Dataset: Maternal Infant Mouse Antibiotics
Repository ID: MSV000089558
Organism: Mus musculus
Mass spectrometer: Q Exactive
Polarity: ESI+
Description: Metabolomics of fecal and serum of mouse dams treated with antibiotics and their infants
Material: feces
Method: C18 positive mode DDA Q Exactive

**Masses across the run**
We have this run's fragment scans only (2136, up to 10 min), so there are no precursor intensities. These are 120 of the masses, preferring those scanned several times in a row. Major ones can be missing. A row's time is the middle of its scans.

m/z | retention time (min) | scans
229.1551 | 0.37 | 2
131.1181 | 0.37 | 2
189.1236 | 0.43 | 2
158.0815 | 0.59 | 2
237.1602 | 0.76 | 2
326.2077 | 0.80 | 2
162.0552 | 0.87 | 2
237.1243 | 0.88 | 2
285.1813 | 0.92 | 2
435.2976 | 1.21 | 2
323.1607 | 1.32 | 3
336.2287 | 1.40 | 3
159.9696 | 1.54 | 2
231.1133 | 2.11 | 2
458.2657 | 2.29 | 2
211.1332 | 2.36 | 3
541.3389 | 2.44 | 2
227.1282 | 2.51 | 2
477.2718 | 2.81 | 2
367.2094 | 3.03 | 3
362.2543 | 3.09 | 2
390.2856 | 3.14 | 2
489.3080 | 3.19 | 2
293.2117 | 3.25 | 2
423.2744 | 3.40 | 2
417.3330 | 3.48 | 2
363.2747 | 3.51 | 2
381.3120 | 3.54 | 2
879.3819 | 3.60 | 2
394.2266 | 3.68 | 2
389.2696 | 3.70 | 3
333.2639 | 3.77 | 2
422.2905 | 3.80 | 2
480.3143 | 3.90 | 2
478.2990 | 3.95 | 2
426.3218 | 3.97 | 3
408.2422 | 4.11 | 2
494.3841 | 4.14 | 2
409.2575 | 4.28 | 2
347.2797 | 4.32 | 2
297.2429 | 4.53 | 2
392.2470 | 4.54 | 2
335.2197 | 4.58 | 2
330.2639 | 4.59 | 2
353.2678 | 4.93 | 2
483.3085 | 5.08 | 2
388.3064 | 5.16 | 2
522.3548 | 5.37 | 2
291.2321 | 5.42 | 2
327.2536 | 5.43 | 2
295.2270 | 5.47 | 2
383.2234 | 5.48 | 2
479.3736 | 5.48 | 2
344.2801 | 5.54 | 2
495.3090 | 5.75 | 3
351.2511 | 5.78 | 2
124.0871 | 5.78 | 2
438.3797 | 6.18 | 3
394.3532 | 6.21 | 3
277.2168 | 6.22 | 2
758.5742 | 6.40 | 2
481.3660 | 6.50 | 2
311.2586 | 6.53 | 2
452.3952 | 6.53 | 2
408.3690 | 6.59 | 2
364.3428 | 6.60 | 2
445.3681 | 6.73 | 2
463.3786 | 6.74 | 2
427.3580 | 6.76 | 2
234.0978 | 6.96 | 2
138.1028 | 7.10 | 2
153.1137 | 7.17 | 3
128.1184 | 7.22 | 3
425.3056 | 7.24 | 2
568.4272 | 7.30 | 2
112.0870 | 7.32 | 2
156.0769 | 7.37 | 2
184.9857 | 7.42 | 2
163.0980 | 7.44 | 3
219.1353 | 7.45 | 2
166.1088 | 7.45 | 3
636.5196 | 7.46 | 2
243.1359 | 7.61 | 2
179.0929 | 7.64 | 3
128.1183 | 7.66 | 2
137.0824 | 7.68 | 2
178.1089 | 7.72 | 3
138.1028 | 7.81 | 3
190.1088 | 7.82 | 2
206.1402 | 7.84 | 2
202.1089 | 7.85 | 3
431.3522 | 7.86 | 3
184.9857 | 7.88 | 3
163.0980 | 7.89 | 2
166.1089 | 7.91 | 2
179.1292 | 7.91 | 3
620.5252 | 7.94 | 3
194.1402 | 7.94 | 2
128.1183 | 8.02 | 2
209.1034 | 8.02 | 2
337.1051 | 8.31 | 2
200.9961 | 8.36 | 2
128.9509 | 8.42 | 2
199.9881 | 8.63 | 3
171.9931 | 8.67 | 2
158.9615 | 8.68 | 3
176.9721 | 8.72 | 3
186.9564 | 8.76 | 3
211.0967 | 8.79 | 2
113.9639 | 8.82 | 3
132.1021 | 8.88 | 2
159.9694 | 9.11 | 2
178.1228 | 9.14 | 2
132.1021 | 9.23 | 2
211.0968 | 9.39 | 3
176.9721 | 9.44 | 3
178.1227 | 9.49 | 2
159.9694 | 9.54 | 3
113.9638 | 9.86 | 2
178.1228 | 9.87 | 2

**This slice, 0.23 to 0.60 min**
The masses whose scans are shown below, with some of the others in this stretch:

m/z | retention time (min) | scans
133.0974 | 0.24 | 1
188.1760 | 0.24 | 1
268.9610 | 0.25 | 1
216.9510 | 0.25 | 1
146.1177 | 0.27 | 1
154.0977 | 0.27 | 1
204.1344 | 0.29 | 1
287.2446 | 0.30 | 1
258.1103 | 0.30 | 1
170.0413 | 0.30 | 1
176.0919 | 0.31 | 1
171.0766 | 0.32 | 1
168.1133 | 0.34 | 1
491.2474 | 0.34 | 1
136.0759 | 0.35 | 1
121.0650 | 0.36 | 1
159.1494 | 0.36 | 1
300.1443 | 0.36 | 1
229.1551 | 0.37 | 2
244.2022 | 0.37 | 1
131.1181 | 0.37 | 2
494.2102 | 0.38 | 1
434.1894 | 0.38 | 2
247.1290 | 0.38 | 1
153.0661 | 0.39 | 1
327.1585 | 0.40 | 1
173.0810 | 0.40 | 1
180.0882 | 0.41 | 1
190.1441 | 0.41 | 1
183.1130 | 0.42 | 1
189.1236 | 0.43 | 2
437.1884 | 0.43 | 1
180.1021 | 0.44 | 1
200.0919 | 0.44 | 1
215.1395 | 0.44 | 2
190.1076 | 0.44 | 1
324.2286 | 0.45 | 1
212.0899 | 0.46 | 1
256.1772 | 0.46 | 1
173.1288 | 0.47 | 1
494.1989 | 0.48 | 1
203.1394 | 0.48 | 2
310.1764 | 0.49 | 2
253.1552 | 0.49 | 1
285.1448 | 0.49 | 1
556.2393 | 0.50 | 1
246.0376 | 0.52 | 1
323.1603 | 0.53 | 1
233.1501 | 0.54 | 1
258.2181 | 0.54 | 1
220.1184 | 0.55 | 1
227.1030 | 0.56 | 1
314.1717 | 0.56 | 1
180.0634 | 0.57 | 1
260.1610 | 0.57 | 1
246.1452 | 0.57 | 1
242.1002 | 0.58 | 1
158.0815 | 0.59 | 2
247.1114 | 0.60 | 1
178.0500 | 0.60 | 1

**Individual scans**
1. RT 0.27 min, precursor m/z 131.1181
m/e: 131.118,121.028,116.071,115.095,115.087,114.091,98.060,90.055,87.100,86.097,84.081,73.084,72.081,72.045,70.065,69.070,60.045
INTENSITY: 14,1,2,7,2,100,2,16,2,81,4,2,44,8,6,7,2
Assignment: C6H14N2O, seen as [M+H]+. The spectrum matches N-acetylputrescine, CC(=O)NCCCCN (MSI level 2).
Peaks: m/z 131.118 C6H15N2O+ (precursor); m/z 115.087 C5H11N2O+ (CH4 lost); m/z 114.091 C6H12NO+ (NH3 lost); m/z 86.097 C5H12N+ (CH3NO lost); m/z 84.081 C5H10N+ (CH5NO lost); m/z 72.081 C4H10N+ (C2H5NO lost); m/z 72.045 C3H6NO+ (C3H9N lost); m/z 60.045 C2H6NO+ (C4H9N lost)

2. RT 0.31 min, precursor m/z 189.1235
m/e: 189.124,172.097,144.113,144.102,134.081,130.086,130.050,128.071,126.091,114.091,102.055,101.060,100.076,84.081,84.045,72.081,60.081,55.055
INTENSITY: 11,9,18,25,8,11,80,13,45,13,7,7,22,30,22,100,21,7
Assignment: Ion formula C8H17N2O3+; adduct and structure open. (p = 1.00).
Peaks: m/z 189.124 C8H17N2O3+ (precursor); m/z 172.097 C8H14NO3+ (NH3 lost); m/z 144.102 C7H14NO2+ (CH3NO lost); m/z 134.081 C5H12NO3+ (C3H5N lost); m/z 130.086 C6H12NO2+ (C2H5NO lost); m/z 130.050 C5H8NO3+ (C3H9N lost); m/z 128.071 C6H10NO2+ (C2H7NO lost); m/z 126.091 C7H12NO+ (CH5NO2 lost); m/z 114.091 C6H12NO+ (C2H5NO2 lost); m/z 102.055 C4H8NO2+ (C4H9NO lost); m/z 101.060 C5H9O2+ (C3H8N2O lost); m/z 100.076 C5H10NO+ (C3H7NO2 lost); m/z 84.081 C5H10N+; m/z 84.045 C4H6NO+; m/z 72.081 C4H10N+; m/z 60.081 C3H10N+; m/z 55.055 C4H7+
Structure candidates for C8H16N2O3 [M+H]+, most likely first: 0.09 N-alpha-acetyllysine, CC(=O)NC(CCCCN)C(=O)O; 0.03 CC(C)NC(=O)CCC(N)C(=O)O; 0.88 not listed

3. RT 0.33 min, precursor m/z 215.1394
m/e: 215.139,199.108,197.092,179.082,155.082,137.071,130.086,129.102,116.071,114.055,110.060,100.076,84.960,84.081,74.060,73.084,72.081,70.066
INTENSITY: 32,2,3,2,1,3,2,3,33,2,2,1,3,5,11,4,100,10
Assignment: [M+H]+ of C10H18N2O3. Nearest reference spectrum Valylproline, C1CCC(C(=O)O)N1C(=O)C(N)C(C)C; the fit is partial, so an isomer is as likely.
Peaks: m/z 215.139 C10H19N2O3+ (precursor); m/z 130.086 C6H12NO2+ (C4H7NO lost); m/z 129.102 C6H13N2O+ (C4H6O2 lost); m/z 116.071 C5H10NO2+ (C5H9NO lost); m/z 84.081 C5H10N+; m/z 74.060 C3H8NO+; m/z 72.081 C4H10N+; m/z 70.066 C4H8N+

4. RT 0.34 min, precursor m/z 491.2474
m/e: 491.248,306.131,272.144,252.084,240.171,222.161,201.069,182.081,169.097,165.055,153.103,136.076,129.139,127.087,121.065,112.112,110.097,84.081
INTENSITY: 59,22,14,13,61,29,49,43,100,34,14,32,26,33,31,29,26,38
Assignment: By mass alone: 169.097 C8H13N2O2+, 153.103 C8H13N2O+, 136.076 C8H10NO+, 129.139 C7H17N2+, 127.087 C6H11N2O+, 121.065 C8H9O+, 112.112 C7H14N+, 110.097 C7H12N+, 84.081 C5H10N+.

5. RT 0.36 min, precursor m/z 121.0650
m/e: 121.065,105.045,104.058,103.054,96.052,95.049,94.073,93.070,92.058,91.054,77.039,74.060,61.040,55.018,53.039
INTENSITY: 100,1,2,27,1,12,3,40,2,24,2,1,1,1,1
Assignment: Ion formula C8H9O+; adduct and structure open. (p = 1.00).
Peaks: m/z 121.065 C8H9O+ (precursor); m/z 103.054 C8H7+ (H2O lost); m/z 95.049 C6H7O+ (C2H2 lost); m/z 93.070 C7H9+ (CO lost); m/z 91.054 C7H7+ (CH2O lost); m/z 77.039 C6H5+ (C2H4O lost)

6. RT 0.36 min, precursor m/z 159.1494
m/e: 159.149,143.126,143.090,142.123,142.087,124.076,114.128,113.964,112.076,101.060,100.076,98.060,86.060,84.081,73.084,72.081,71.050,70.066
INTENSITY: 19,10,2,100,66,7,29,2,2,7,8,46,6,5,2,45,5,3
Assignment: C8H19N2O+; most likely C8H18N2O as [M+H]+. No structure assigned. (p = 0.79).
Peaks: m/z 159.149 C8H19N2O+ (precursor); m/z 142.123 C8H16NO+ (NH3 lost); m/z 114.128 C7H16N+ (CH3NO lost); m/z 100.076 C5H10NO+ (C3H9N lost); m/z 86.060 C4H8NO+ (C4H11N lost); m/z 84.081 C5H10N+ (C3H9NO lost); m/z 72.081 C4H10N+ (C4H9NO lost); m/z 71.050 C4H7O+ (C4H12N2 lost)
Structure candidates for C8H18N2O [M+H]+, most likely first: 0.21 C3:0 Cadaverine, CCC(=O)NCCCCCN; 0.79 not listed

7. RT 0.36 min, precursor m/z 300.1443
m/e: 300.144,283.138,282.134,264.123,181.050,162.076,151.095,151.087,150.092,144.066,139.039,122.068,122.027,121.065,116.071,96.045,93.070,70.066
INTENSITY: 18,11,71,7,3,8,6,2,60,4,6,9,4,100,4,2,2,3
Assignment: C14H22NO6+; most likely C14H21NO6 as [M+H]+. No structure assigned. (p = 1.00).
Peaks: m/z 300.144 C14H22NO6+ (precursor); m/z 282.134 C14H20NO5+ (H2O lost); m/z 264.123 C14H18NO4+ (2 H2O lost); m/z 162.076 C6H12NO4+; m/z 150.092 C9H12NO+; m/z 144.066 C6H10NO3+; m/z 139.039 C7H7O3+; m/z 121.065 C8H9O+
Structure candidates for C14H21NO6 [M+H]+, most likely first: 0.07 OCC1OC(O)(CNCCc2ccc(O)cc2)C(O)C1O (in silico); 0.07 O=C(CNCCc1ccc(O)cc1)C(O)C(O)C(O)CO (in silico); 0.86 not listed

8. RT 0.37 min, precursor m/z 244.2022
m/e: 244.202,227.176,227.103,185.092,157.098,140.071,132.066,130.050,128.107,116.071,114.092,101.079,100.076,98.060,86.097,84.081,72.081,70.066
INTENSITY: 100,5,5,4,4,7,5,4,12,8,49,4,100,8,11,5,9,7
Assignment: C12H26N3O2+; most likely C12H25N3O2 as [M+H]+. No structure assigned. (p = 0.96).
Peaks: m/z 244.202 C12H26N3O2+ (precursor); m/z 227.176 C12H23N2O2+ (NH3 lost); m/z 128.107 C7H14NO+; m/z 116.071 C5H10NO2+; m/z 114.092 C6H12NO+; m/z 100.076 C5H10NO+; m/z 98.060 C5H8NO+; m/z 86.097 C5H12N+; m/z 84.081 C5H10N+; m/z 72.081 C4H10N+; m/z 70.066 C4H8N+
Structure candidates for C12H25N3O2 [M+H]+, most likely first: 0.17 CCC(=O)NCCCCNCCCNC(C)=O (in silico); 0.04 CCC(=O)NCCCNCCCCNC(C)=O (in silico); 0.79 not listed

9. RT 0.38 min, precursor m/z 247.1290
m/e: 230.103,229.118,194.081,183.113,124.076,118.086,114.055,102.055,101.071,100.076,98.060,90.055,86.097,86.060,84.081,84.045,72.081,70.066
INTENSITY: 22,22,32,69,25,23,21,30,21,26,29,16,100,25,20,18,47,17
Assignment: C10H19N2O5+; most likely C10H18N2O5 as [M+H]+. No structure assigned. (p = 0.92).
Peaks: m/z 230.103 C10H16NO5+ (NH3 lost); m/z 229.118 C10H17N2O4+ (H2O lost); m/z 194.081 C10H12NO3+ (2 H2O + NH3 lost); m/z 183.113 C9H15N2O2+ (CH2O2 + H2O lost); m/z 124.076 C7H10NO+; m/z 118.086 C5H12NO2+; m/z 114.055 C5H8NO2+; m/z 102.055 C4H8NO2+; m/z 101.071 C4H9N2O+; m/z 100.076 C5H10NO+; m/z 98.060 C5H8NO+; m/z 90.055 C3H8NO2+; m/z 86.097 C5H12N+; m/z 86.060 C4H8NO+; m/z 84.081 C5H10N+; m/z 84.045 C4H6NO+; m/z 72.081 C4H10N+; m/z 70.066 C4H8N+
Structure candidates for C10H18N2O5 [M+H]+, most likely first: 0.06 H-glu-val-oh, CC(C)C(NC(=O)C(N)CCC(=O)O)C(=O)O; 0.04 2-(5-aminopentanoylamino)pentanedioic acid, NCCCCC(=O)NC(CCC(=O)O)C(=O)O; 0.04 gamma-glutamylvaline, CC(C)C(NC(=O)CCC(N)C(=O)O)C(=O)O; 0.86 not listed

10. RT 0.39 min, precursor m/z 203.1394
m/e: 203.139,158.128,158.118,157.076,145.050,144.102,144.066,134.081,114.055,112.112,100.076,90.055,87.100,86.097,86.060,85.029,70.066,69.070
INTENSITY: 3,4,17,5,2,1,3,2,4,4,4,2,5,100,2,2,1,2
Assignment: C9H19N2O3+; most likely C9H18N2O3 as [M+H]+. No structure assigned. (p = 0.98). Likely class: Carboxylic acids and derivatives.
Peaks: m/z 203.139 C9H19N2O3+ (precursor); m/z 158.118 C8H16NO2+ (CH3NO lost); m/z 112.112 C7H14N+ (C2H5NO3 lost); m/z 100.076 C5H10NO+; m/z 86.097 C5H12N+
Structure candidates for C9H18N2O3 [M+H]+, most likely first: 0.22 Leu-ala, CC(C)CC(N)C(=O)NC(C)C(=O)O; 0.06 H-ile-ala-oh, CCC(C)C(N)C(=O)NC(C)C(=O)O; 0.72 not listed

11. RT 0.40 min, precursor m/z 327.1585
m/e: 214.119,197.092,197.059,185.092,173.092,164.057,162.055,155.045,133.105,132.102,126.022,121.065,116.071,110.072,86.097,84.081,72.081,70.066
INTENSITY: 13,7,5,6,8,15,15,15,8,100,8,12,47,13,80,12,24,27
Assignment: Tentative formulas, best first: C15H24ClN4O2+, score 0.10. By mass alone: 164.057 C6H6N5O+, 132.102 C6H14NO2+, 121.065 C8H9O+, 116.071 C5H10NO2+, 110.072 C5H8N3+, 86.097 C5H12N+, 84.081 C5H10N+, 72.081 C4H10N+, 70.066 C4H8N+.

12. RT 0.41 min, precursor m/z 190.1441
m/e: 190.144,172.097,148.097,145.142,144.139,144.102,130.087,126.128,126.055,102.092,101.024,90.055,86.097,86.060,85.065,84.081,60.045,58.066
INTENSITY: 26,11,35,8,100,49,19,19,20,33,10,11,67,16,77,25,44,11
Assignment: C9H20NO3+; most likely C9H19NO3 as [M+H]+. No structure assigned. (p = 0.98). Likely class: Carboxylic acids and derivatives.
Peaks: m/z 190.144 C9H20NO3+ (precursor); m/z 148.097 C6H14NO3+ (C3H6 lost); m/z 144.139 C8H18NO+ (CH2O2 lost); m/z 144.102 C7H14NO2+ (C2H6O lost); m/z 130.087 C6H12NO2+ (C3H8O lost); m/z 126.128 C8H16N+ (CH2O2 + H2O lost); m/z 102.092 C5H12NO+ (C4H8O2 lost); m/z 101.024 C4H5O3+; m/z 90.055 C3H8NO2+; m/z 86.097 C5H12N+; m/z 86.060 C4H8NO+; m/z 85.065 C5H9O+; m/z 84.081 C5H10N+; m/z 60.045 C2H6NO+; m/z 58.066 C3H8N+
Structure candidates for C9H19NO3 [M+H]+, most likely first: 0.10 CCC(C)C(NC(C)CO)C(=O)O; 0.90 not listed

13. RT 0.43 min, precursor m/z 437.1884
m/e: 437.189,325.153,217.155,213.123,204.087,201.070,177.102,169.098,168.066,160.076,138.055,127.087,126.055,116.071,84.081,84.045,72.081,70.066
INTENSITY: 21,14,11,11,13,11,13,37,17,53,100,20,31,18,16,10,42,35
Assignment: By mass alone: 169.098 C8H13N2O2+, 168.066 C8H10NO3+, 138.055 C7H8NO2+, 127.087 C6H11N2O+, 126.055 C6H8NO2+, 116.071 C5H10NO2+, 84.081 C5H10N+, 84.045 C4H6NO+, 72.081 C4H10N+, 70.066 C4H8N+.

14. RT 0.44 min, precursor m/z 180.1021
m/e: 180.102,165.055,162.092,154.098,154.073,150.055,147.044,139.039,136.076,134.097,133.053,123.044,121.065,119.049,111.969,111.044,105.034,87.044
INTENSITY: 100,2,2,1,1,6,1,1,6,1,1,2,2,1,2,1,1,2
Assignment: Ion formula C10H14NO2+; adduct and structure open. (p = 1.00).
Peaks: m/z 180.102 C10H14NO2+ (precursor); m/z 162.092 C10H12NO+ (H2O lost); m/z 150.055 C8H8NO2+ (C2H6 lost); m/z 136.076 C8H10NO+ (C2H4O lost); m/z 134.097 C9H12N+ (CH2O2 lost); m/z 133.053 C8H7NO+•; m/z 123.044 C7H7O2+ (C3H7N lost); m/z 121.065 C8H9O+ (C2H5NO lost); m/z 119.049 C8H7O+ (C2H7NO lost); m/z 111.044 C6H7O2+ (C4H7N lost); m/z 105.034 C7H5O+ (C3H9NO lost); m/z 87.044 C4H7O2+ (C6H7N lost)

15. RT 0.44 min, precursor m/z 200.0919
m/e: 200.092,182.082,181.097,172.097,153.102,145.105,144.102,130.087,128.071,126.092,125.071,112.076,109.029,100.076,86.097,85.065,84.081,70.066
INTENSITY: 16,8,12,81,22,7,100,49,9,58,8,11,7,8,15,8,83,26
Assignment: Ion formula C9H14NO4+; adduct and structure open. (p = 0.99).
Peaks: m/z 200.092 C9H14NO4+ (precursor); m/z 182.082 C9H12NO3+ (H2O lost); m/z 172.097 C8H14NO3+ (CO lost); m/z 144.102 C7H14NO2+ (C2O2 lost); m/z 130.087 C6H12NO2+ (C3H2O2 lost); m/z 128.071 C6H10NO2+ (C3H4O2 lost); m/z 126.092 C7H12NO+ (C2H2O3 lost); m/z 112.076 C6H10NO+ (C3H4O3 lost); m/z 109.029 C6H5O2+ (C3H9NO2 lost); m/z 100.076 C5H10NO+; m/z 86.097 C5H12N+; m/z 85.065 C5H9O+; m/z 84.081 C5H10N+; m/z 70.066 C4H8N+
Structure candidates for C9H13NO4 [M+H]+, most likely first: 0.16 1-(2-oxopropanoyl)piperidine-2-carboxylic acid, CC(=O)C(=O)N1CCCCC1C(=O)O; 0.84 not listed

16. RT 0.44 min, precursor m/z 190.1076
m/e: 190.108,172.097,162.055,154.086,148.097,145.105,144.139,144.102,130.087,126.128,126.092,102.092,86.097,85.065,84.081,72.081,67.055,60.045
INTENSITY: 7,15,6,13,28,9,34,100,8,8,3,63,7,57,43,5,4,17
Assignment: Ion formula C8H16NO4+; adduct and structure open. (p = 1.00). Likely class: Carboxylic acids and derivatives.
Peaks: m/z 190.108 C8H16NO4+ (precursor); m/z 172.097 C8H14NO3+ (H2O lost); m/z 154.086 C8H12NO2+ (2 H2O lost); m/z 148.097 C6H14NO3+ (C2H2O lost); m/z 144.102 C7H14NO2+ (CH2O2 lost); m/z 130.087 C6H12NO2+ (C2H4O2 lost); m/z 102.092 C5H12NO+ (C3H4O3 lost); m/z 86.097 C5H12N+; m/z 85.065 C5H9O+; m/z 84.081 C5H10N+; m/z 72.081 C4H10N+; m/z 67.055 C5H7+; m/z 60.045 C2H6NO+

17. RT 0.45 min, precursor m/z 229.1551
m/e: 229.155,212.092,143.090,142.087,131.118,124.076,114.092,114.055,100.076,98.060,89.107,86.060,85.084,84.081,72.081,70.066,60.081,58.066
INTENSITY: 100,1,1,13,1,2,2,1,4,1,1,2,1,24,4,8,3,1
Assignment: Ion formula C11H21N2O3+; adduct and structure open. (p = 1.00).
Peaks: m/z 229.155 C11H21N2O3+ (precursor); m/z 142.087 C7H12NO2+ (C4H9NO lost); m/z 131.118 C6H15N2O+ (C5H6O2 lost); m/z 124.076 C7H10NO+; m/z 114.092 C6H12NO+; m/z 114.055 C5H8NO2+; m/z 100.076 C5H10NO+; m/z 98.060 C5H8NO+; m/z 86.060 C4H8NO+; m/z 84.081 C5H10N+; m/z 72.081 C4H10N+; m/z 70.066 C4H8N+; m/z 60.081 C3H10N+; m/z 58.066 C3H8N+

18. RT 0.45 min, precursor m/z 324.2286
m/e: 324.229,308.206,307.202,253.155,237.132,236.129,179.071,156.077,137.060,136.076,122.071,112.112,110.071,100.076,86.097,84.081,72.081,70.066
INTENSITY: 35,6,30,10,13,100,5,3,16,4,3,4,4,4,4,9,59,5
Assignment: C17H30N3O3+; most likely C17H29N3O3 as [M+H]+. No structure assigned. (p = 0.96).
Peaks: m/z 324.229 C17H30N3O3+ (precursor); m/z 307.202 C17H27N2O3+ (NH3 lost); m/z 253.155 C13H21N2O3+ (C4H9N lost); m/z 236.129 C13H18NO3+ (C4H12N2 lost); m/z 179.071 C10H11O3+; m/z 137.060 C8H9O2+; m/z 112.112 C7H14N+; m/z 110.071 C5H8N3+; m/z 84.081 C5H10N+; m/z 72.081 C4H10N+; m/z 70.066 C4H8N+
Structure candidates for C17H29N3O3 [M+H]+, most likely first: 0.19 COc1cc(CCC(=O)NCCCNCCCCN)ccc1O (in silico); 0.03 COc1cc(CCC(=O)NCCCCNCCCN)ccc1O (in silico); 0.78 not listed

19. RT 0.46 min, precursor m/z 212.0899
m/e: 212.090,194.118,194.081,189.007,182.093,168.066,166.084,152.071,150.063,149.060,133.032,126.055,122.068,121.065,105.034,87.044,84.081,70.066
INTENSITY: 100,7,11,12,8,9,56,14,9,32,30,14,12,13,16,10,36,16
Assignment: C8H15NNaO4+; most likely C8H15NO4 as [M+Na]+. No structure assigned. This ion alone may not settle the call. (p = 0.92).
Peaks: m/z 212.090 C8H15NNaO4+ (precursor); m/z 166.084 C7H13NNaO2+ (CH2O2 lost); m/z 152.071 C8H10NO2+; m/z 126.055 C6H8NO2+; m/z 121.065 C8H9O+; m/z 105.034 C7H5O+; m/z 87.044 C4H7O2+; m/z 84.081 C5H10N+; m/z 70.066 C4H8N+

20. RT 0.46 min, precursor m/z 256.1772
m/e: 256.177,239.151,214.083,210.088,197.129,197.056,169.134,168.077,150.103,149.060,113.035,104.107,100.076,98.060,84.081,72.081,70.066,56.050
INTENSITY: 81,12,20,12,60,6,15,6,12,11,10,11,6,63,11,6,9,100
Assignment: C11H22N5O2+; most likely C11H21N5O2 as [M+H]+. No structure assigned. (p = 0.76). Likely class: Carboxylic acids and derivatives.
Peaks: m/z 256.177 C11H22N5O2+ (precursor); m/z 239.151 C11H19N4O2+ (NH3 lost); m/z 197.129 C10H17N2O2+ (CH5N3 lost); m/z 169.134 C9H17N2O+ (C2H5N3O lost); m/z 168.077 C7H10N3O2+ (C4H12N2 lost); m/z 150.103 C8H12N3+; m/z 113.035 C4H5N2O2+; m/z 104.107 C5H14NO+; m/z 100.076 C5H10NO+; m/z 98.060 C5H8NO+; m/z 84.081 C5H10N+; m/z 72.081 C4H10N+; m/z 70.066 C4H8N+; m/z 56.050 C3H6N+
Structure candidates for C11H21N5O2 [M+H]+, most likely first: 0.12 CC(C)C1NC(=O)C(CCCNC(=N)N)NC1=O (in silico); 0.88 not listed

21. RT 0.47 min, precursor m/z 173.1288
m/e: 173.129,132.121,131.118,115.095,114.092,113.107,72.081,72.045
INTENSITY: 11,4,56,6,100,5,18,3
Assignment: Level 2: N-(4-acetamidobutyl)acetamide | C8H16N2O2 | [M+H]+ | CC(=O)NCCCCNC(C)=O.
Peaks: m/z 173.129 C8H17N2O2+ (precursor); m/z 131.118 C6H15N2O+ (C2H2O lost); m/z 114.092 C6H12NO+ (C2H5NO lost); m/z 113.107 C6H13N2+ (C2H4O2 lost); m/z 72.081 C4H10N+; m/z 72.045 C3H6NO+

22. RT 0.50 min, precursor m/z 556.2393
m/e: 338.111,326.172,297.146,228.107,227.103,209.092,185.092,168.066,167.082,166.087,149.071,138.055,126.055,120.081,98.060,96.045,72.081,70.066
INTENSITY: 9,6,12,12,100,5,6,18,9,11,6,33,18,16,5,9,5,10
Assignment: By mass alone: 168.066 C8H10NO3+, 167.082 C8H11N2O2+, 166.087 C9H12NO2+, 138.055 C7H8NO2+, 126.055 C6H8NO2+, 120.081 C8H10N+, 98.060 C5H8NO+, 96.045 C5H6NO+, 70.066 C4H8N+.

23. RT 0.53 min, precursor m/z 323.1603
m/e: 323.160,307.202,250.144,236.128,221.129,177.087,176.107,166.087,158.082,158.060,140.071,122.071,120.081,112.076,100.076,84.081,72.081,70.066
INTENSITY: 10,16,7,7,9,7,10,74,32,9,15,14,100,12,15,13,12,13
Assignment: Best ion formula, uncertain: C16H23N2O5+. (p = 0.69).
Peaks: m/z 323.160 C16H23N2O5+ (precursor); m/z 250.144 C14H20NO3+ (C2H3NO2 lost); m/z 236.128 C13H18NO3+ (C3H5NO2 lost); m/z 221.129 C12H17N2O2+; m/z 177.087 C6H13N2O4+; m/z 176.107 C11H14NO+; m/z 166.087 C9H12NO2+; m/z 158.082 C7H12NO3+; m/z 158.060 C10H8NO+; m/z 140.071 C7H10NO2+; m/z 120.081 C8H10N+; m/z 112.076 C6H10NO+; m/z 100.076 C5H10NO+; m/z 84.081 C5H10N+; m/z 72.081 C4H10N+; m/z 70.066 C4H8N+

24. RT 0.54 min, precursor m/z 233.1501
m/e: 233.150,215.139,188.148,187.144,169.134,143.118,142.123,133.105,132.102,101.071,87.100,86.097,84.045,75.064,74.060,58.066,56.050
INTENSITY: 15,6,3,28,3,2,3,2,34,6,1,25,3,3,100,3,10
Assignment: Ion formula C10H21N2O4+; adduct and structure open. (p = 1.00).
Peaks: m/z 233.150 C10H21N2O4+ (precursor); m/z 215.139 C10H19N2O3+ (H2O lost); m/z 187.144 C9H19N2O2+ (CH2O2 lost); m/z 132.102 C6H14NO2+; m/z 101.071 C4H9N2O+; m/z 86.097 C5H12N+; m/z 74.060 C3H8NO+; m/z 56.050 C3H6N+

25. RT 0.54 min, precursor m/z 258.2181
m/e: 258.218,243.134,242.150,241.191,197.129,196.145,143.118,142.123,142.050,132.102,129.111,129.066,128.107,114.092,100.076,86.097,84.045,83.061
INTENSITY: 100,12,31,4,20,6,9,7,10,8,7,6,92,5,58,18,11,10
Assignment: C13H28N3O2+; most likely C13H27N3O2 as [M+H]+. No structure assigned. (p = 0.89).
Peaks: m/z 258.218 C13H28N3O2+ (precursor); m/z 241.191 C13H25N2O2+ (NH3 lost); m/z 196.145 C10H18N3O+; m/z 143.118 C7H15N2O+; m/z 142.123 C8H16NO+; m/z 132.102 C6H14NO2+; m/z 129.066 C5H9N2O2+; m/z 128.107 C7H14NO+; m/z 114.092 C6H12NO+; m/z 100.076 C5H10NO+; m/z 86.097 C5H12N+; m/z 84.045 C4H6NO+; m/z 83.061 C4H7N2+
Structure candidates for C13H27N3O2 [M+H]+, most likely first: 0.12 CCCC(=O)NCCCCNCCCNC(C)=O (in silico); 0.05 CCCC(=O)NCCCNCCCCNC(C)=O (in silico); 0.83 not listed

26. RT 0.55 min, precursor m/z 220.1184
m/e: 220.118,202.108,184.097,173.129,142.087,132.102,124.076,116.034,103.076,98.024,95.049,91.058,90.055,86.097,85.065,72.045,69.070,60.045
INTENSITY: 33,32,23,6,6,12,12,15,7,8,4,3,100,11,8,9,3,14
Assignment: Neutral formula C9H17NO5 ([M+H]+); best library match pantothenic acid, SMILES CC(C)(CO)C(O)C(=O)NCCC(=O)O. Stereochemistry is not determined.
Peaks: m/z 220.118 C9H18NO5+ (precursor); m/z 202.108 C9H16NO4+ (H2O lost); m/z 184.097 C9H14NO3+ (2 H2O lost); m/z 142.087 C7H12NO2+ (C2H6O3 lost); m/z 124.076 C7H10NO+; m/z 116.034 C4H6NO3+; m/z 103.076 C5H11O2+; m/z 98.024 C4H4NO2+; m/z 95.049 C6H7O+; m/z 90.055 C3H8NO2+; m/z 86.097 C5H12N+; m/z 85.065 C5H9O+; m/z 72.045 C3H6NO+; m/z 69.070 C5H9+

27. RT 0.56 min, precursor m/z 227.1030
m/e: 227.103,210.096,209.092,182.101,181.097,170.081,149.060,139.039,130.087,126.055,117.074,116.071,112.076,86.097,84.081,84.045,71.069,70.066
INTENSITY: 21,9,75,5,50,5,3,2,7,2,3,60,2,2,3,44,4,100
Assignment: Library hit: PyroGlu-Pro; C10H14N2O4; [M+H]+; O=C1CCC(C(=O)N2CCCC2C(=O)O)N1.
Peaks: m/z 227.103 C10H15N2O4+ (precursor); m/z 209.092 C10H13N2O3+ (H2O lost); m/z 181.097 C9H13N2O2+ (CH2O2 lost); m/z 116.071 C5H10NO2+; m/z 86.097 C5H12N+; m/z 84.081 C5H10N+; m/z 84.045 C4H6NO+; m/z 70.066 C4H8N+ pyrrolinium (proline/pyrrolidine immonium)

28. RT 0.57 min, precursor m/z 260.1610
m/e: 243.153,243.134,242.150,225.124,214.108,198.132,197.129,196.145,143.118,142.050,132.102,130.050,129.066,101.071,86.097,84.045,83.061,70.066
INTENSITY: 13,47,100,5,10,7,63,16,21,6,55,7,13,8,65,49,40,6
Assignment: C11H22N3O4+; most likely C11H21N3O4 as [M+H]+. No structure assigned. (p = 0.99).
Peaks: m/z 243.134 C11H19N2O4+ (NH3 lost); m/z 242.150 C11H20N3O3+ (H2O lost); m/z 225.124 C11H17N2O3+ (H2O + NH3 lost); m/z 214.108 C10H16NO4+ (CH6N2 lost); m/z 197.129 C10H17N2O2+ (CH5NO2 lost); m/z 196.145 C10H18N3O+ (CH2O2 + H2O lost); m/z 143.118 C7H15N2O+; m/z 142.050 C6H8NO3+; m/z 132.102 C6H14NO2+; m/z 130.050 C5H8NO3+; m/z 129.066 C5H9N2O2+; m/z 101.071 C4H9N2O+; m/z 86.097 C5H12N+; m/z 84.045 C4H6NO+; m/z 83.061 C4H7N2+; m/z 70.066 C4H8N+
Structure candidates for C11H21N3O4 [M+H]+, most likely first: 0.10 Gln-Ile, CCC(C)C(NC(=O)C(N)CCC(N)=O)C(=O)O; 0.06 Gln-Leu, CC(C)CC(NC(=O)C(N)CCC(N)=O)C(=O)O; 0.84 not listed

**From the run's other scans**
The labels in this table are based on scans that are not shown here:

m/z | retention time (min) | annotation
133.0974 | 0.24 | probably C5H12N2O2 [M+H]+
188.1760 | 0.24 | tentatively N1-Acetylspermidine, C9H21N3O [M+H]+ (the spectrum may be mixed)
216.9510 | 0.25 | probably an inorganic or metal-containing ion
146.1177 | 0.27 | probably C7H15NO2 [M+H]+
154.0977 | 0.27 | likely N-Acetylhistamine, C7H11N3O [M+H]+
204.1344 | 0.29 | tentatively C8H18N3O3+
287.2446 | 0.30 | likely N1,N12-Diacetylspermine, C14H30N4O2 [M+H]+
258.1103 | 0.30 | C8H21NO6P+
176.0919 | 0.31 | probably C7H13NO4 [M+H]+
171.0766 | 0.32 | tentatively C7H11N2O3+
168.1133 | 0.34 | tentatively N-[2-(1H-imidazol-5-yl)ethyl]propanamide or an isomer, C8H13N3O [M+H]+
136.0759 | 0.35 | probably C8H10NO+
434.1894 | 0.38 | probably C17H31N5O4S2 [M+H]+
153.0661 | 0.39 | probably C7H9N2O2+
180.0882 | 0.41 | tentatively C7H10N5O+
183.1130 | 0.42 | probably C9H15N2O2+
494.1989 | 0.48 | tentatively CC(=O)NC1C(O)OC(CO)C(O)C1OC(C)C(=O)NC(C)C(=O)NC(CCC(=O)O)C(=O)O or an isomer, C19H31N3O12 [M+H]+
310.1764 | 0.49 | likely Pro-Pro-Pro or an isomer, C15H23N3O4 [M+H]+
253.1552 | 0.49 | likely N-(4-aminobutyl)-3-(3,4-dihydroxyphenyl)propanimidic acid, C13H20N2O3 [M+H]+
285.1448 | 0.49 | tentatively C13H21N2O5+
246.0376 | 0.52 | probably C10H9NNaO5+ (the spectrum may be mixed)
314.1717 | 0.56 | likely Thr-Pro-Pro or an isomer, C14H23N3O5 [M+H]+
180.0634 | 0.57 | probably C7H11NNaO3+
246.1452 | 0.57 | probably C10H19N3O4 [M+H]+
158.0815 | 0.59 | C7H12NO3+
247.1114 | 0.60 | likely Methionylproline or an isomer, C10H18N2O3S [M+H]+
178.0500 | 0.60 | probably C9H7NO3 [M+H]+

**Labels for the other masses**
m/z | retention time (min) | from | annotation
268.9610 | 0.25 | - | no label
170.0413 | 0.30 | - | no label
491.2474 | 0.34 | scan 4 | no label
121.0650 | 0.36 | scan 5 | C8H9O+
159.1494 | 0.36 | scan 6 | probably C8H18N2O [M+H]+
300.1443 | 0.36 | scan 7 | probably C14H21NO6 [M+H]+
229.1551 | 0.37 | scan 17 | C11H21N2O3+
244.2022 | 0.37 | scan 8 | probably C12H25N3O2 [M+H]+
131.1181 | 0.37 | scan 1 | putatively N-acetylputrescine, C6H14N2O [M+H]+
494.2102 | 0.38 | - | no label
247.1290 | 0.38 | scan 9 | probably C10H18N2O5 [M+H]+
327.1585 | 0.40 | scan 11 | no label
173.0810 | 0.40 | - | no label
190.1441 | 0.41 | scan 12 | probably C9H19NO3 [M+H]+
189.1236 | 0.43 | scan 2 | C8H17N2O3+
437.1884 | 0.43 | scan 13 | no label
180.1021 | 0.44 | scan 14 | C10H14NO2+
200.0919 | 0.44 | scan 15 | C9H14NO4+
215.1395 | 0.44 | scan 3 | tentatively Valylproline or an isomer, C10H18N2O3 [M+H]+
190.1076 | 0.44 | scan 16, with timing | probably [M+H]+ of the molecule that gives 212.0899 (C8H15NO4)
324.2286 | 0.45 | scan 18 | probably C17H29N3O3 [M+H]+
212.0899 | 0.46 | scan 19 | probably C8H15NO4 [M+Na]+
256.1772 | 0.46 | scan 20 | probably C11H21N5O2 [M+H]+
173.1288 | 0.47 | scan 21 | putatively N-(4-acetamidobutyl)acetamide, C8H16N2O2 [M+H]+
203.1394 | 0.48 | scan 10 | probably C9H18N2O3 [M+H]+
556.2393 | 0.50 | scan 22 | no label
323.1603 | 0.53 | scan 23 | tentatively C16H23N2O5+
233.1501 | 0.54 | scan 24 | C10H21N2O4+
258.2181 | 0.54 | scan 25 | probably C13H27N3O2 [M+H]+
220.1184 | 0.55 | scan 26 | putatively pantothenic acid, C9H17NO5 [M+H]+
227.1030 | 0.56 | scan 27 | putatively PyroGlu-Pro, C10H14N2O4 [M+H]+
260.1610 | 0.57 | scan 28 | probably C11H21N3O4 [M+H]+
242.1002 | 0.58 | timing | probably [M+Na]+ of the molecule that gives 220.1184 (putatively pantothenic acid)

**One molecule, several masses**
- At 0.46 min, 2 masses probably come from one molecule, C8H15NO4: 212.0899 [M+Na]+ and 190.1076 [M+H]+.
- At 0.55 min, 2 masses probably come from one molecule, putatively pantothenic acid (C9H17NO5): 220.1184 [M+H]+ and 242.1002 [M+Na]+.